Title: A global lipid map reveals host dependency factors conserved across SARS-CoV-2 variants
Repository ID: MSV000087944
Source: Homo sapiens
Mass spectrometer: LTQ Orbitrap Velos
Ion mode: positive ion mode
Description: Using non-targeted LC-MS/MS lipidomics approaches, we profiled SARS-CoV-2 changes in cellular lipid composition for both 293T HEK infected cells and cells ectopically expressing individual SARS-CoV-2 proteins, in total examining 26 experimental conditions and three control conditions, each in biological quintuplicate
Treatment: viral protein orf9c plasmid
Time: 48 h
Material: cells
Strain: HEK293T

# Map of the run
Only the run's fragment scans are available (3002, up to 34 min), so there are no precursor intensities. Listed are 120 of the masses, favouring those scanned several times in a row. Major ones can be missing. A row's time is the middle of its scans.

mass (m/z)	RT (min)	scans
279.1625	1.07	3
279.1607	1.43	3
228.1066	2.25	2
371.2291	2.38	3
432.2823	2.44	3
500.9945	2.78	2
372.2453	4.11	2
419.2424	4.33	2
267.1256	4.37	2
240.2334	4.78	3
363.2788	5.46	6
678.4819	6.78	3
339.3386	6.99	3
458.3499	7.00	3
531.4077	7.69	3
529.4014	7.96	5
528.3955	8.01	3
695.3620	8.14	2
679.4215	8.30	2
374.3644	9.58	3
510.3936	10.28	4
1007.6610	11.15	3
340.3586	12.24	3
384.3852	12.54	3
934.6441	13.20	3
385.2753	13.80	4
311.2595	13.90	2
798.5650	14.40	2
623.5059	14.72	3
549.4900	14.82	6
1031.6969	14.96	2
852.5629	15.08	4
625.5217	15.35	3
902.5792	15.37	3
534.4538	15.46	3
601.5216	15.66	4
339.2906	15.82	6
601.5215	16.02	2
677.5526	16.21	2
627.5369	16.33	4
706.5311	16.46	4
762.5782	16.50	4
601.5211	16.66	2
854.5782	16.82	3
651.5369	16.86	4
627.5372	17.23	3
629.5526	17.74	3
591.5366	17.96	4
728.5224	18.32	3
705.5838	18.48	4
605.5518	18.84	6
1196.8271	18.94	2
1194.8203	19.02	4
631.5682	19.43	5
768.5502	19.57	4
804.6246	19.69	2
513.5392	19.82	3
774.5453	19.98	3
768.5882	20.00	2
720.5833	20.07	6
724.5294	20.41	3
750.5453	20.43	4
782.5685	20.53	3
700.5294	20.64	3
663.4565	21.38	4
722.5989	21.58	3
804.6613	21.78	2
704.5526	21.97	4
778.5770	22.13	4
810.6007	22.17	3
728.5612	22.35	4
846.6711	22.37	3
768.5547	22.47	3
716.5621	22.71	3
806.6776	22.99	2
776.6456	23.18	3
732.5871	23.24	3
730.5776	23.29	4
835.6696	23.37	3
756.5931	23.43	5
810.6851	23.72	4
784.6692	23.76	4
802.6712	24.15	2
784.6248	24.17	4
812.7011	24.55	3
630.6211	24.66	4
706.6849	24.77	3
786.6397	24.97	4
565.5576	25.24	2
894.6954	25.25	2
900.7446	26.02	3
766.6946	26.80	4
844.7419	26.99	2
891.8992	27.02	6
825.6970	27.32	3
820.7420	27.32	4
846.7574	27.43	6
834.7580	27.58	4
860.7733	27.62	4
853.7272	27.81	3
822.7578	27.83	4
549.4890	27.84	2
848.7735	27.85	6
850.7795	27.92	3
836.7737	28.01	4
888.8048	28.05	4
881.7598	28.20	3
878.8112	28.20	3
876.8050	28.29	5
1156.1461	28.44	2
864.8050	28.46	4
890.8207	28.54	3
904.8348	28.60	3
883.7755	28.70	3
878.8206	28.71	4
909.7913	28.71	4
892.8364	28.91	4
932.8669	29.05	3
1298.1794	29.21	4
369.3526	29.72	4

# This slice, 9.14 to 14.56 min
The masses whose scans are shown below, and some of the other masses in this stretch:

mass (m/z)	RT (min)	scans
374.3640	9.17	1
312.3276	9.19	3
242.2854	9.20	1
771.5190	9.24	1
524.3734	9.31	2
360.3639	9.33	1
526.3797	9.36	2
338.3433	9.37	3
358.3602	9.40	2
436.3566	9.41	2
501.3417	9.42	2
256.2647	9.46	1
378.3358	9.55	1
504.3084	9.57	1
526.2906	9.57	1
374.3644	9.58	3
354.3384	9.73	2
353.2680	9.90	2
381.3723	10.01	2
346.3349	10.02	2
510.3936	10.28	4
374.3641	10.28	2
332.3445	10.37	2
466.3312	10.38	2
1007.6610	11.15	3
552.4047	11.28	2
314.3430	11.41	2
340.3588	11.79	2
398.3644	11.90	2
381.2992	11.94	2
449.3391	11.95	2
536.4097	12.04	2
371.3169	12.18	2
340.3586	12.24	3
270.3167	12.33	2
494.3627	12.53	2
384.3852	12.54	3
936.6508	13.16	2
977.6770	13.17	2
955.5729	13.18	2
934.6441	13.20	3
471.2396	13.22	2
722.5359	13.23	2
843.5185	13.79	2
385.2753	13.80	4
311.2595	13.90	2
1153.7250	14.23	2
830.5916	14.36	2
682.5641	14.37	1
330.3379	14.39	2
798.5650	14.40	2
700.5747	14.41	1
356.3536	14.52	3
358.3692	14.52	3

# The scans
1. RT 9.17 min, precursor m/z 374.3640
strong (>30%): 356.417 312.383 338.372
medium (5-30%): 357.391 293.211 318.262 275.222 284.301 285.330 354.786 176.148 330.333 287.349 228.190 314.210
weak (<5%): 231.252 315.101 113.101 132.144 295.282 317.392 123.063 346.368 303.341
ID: Best ion formula, uncertain: C22H48NO3+. This ion alone may not settle the call. Some main peaks are unassigned, so the spectrum may be mixed.

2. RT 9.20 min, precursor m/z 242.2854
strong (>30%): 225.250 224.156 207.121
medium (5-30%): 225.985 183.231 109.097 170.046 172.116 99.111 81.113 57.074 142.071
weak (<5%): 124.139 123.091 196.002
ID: Best ion formula, uncertain: C16H36N+. Some main peaks are unassigned, so the spectrum may be mixed.

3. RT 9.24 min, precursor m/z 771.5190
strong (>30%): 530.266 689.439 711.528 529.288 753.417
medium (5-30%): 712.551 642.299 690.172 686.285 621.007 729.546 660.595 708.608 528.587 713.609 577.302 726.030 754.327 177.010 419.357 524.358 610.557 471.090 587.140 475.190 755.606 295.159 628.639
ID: Best ion formula, uncertain: C42H76O10P+.

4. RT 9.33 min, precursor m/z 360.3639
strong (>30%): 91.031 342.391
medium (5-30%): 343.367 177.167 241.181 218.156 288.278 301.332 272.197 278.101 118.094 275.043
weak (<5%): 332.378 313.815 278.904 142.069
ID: Best ion formula, uncertain: C25H46N+. This scan alone may not settle the call. Some main peaks are unassigned, so the spectrum may be mixed.

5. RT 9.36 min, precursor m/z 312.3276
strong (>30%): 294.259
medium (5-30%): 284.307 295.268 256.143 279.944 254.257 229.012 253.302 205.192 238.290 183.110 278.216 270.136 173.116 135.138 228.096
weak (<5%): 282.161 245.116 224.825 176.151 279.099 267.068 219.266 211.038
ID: Best ion formula, uncertain: C20H42NO+. This scan alone may not settle the call. Some main peaks are unassigned, so the spectrum may be mixed.

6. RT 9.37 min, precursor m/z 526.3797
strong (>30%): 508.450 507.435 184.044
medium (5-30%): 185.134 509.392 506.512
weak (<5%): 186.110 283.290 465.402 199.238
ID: The ion is C26H55NO7P+. What was isolated is the M+2 isotope of that ion.

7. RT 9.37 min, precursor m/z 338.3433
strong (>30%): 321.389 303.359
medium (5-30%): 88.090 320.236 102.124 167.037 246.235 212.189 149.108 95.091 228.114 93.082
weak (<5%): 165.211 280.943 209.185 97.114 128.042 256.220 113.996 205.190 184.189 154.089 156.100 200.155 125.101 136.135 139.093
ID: Best ion formula, uncertain: C22H44NO+. This scan alone may not settle the call. Some main peaks are unassigned, so the spectrum may be mixed.

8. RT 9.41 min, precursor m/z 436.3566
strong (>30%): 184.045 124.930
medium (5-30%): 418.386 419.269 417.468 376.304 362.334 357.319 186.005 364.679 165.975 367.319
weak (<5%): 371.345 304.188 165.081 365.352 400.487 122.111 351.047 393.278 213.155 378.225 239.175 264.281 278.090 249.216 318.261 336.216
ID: The ion is C23H51NO4P+. This scan alone may not settle the call.

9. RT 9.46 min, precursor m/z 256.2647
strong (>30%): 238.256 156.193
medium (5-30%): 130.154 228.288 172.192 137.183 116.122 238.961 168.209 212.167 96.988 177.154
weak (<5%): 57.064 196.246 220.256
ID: Best ion formula, uncertain: C16H34NO+. This scan alone may not settle the call. Some main peaks are unassigned, so the spectrum may be mixed.

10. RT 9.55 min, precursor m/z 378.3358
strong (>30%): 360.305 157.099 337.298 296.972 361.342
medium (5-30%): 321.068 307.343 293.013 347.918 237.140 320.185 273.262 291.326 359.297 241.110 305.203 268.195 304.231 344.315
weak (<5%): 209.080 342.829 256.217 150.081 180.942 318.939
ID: Best ion formula, uncertain: C22H45NNaO2+. This ion alone may not settle the call. Some main peaks are unassigned, so the spectrum may be mixed.

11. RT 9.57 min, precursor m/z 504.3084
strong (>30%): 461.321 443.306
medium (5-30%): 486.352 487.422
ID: Best ion formula, uncertain: C23H48NNaO7P+. This scan alone may not settle the call. Some main peaks are unassigned, so the spectrum may be mixed.

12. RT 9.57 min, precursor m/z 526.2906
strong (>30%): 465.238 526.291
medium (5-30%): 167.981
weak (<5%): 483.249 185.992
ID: Ranked ion formulas (unconfirmed): C27H41N3NaO6+ 0.12.

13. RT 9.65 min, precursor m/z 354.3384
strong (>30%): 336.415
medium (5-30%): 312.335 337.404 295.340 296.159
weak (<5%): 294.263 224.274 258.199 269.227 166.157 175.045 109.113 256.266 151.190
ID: Best ion formula, uncertain: C22H44NO2+. This scan alone may not settle the call. Some main peaks are unassigned, so the spectrum may be mixed.

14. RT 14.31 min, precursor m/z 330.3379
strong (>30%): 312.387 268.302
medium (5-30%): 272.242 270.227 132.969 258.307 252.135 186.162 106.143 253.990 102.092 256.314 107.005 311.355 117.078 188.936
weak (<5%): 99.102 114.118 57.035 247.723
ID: The ion is C20H44NO2+. Some main peaks are unassigned, so the spectrum may be mixed.

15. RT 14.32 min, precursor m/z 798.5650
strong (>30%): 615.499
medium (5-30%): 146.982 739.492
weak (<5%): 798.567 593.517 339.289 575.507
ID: Ion C42H82NNaO9P+, likely [M+Na]+ of C42H82NO9P; structure open.
Peak assignments: 798.567 C42H82NNaO9P+ (precursor); 739.492 C39H73NaO9P+ (C3H9N lost); 146.982 C2H5NaO4P+

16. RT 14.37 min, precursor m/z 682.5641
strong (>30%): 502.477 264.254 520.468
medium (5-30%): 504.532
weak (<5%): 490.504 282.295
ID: Tentatively the lipid HexCer 34:1;O2 (C40H77NO8, [M+H-H2O]+). This scan alone may not settle the call.
Peak assignments: 520.468 C37H60O+•; 502.477 C34H62O2+•

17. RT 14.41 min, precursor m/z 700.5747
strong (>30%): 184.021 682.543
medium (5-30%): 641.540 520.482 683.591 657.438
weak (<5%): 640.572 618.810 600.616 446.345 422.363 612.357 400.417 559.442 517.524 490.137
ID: Best ion formula, uncertain: C40H78NO8+.
Peak assignments: 682.543 C40H74O8+•

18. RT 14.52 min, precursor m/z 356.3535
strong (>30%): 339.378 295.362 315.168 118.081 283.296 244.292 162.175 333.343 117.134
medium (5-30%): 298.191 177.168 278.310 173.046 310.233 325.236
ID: The ion is C22H46NO2+. Some main peaks are unassigned, so the spectrum may be mixed.

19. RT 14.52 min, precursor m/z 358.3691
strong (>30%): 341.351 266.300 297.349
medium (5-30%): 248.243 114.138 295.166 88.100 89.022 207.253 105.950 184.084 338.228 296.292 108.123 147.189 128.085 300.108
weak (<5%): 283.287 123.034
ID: Best ion formula, uncertain: C22H48NO2+.

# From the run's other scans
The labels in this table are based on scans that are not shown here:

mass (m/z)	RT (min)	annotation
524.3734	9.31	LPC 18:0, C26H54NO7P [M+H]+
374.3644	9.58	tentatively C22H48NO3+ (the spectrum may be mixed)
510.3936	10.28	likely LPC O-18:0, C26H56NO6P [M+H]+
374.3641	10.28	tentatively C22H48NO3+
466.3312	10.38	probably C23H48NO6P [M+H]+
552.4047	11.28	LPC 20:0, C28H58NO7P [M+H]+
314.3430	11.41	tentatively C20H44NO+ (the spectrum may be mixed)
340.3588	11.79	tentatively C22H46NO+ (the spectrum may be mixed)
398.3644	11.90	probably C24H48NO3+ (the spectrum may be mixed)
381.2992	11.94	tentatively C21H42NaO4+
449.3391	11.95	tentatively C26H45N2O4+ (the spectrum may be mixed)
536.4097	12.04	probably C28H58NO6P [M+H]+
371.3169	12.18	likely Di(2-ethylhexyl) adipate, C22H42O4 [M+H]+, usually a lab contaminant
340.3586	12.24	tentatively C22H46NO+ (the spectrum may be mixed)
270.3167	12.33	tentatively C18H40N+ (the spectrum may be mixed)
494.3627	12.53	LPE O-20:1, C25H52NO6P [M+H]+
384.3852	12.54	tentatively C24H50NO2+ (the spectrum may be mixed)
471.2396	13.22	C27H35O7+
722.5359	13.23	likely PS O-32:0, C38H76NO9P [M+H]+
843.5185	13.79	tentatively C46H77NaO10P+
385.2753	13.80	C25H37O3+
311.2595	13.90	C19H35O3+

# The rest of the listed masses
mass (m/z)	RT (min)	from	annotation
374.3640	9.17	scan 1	tentatively C22H48NO3+ (the spectrum may be mixed)
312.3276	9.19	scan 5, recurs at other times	tentatively C20H42NO+ (the spectrum may be mixed) (perhaps background, or a peak's tail)
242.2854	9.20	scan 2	tentatively C16H36N+ (the spectrum may be mixed)
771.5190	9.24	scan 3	tentatively C42H76O10P+
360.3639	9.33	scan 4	tentatively C25H46N+ (the spectrum may be mixed)
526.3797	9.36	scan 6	perhaps an isotope peak of C26H55NO7P+
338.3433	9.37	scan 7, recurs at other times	tentatively C22H44NO+ (the spectrum may be mixed) (perhaps background, or a peak's tail)
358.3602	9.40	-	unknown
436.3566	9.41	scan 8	probably C23H51NO4P+
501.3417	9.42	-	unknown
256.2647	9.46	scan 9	tentatively C16H34NO+ (the spectrum may be mixed)
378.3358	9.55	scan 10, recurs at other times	tentatively C22H45NNaO2+ (the spectrum may be mixed) (perhaps background, or a peak's tail)
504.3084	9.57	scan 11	tentatively C23H48NNaO7P+ (the spectrum may be mixed)
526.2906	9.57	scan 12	unknown
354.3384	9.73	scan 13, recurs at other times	tentatively C22H44NO2+ (the spectrum may be mixed) (perhaps background, or a peak's tail)
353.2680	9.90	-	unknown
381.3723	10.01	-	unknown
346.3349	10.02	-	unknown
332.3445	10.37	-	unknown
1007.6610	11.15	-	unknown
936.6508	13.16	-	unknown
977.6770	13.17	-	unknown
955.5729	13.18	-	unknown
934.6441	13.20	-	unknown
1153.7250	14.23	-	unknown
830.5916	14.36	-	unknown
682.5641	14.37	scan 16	tentatively HexCer 34:1;O2, C40H77NO8 [M+H-H2O]+
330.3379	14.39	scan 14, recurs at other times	probably C20H44NO2+ (the spectrum may be mixed) (perhaps background, or a peak's tail)
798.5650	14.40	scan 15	probably C42H82NO9P [M+Na]+
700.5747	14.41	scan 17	tentatively C40H78NO8+
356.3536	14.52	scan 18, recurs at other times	probably C22H46NO2+ (the spectrum may be mixed) (perhaps background, or a peak's tail)
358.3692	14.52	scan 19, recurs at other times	tentatively C22H48NO2+ (perhaps background, or a peak's tail)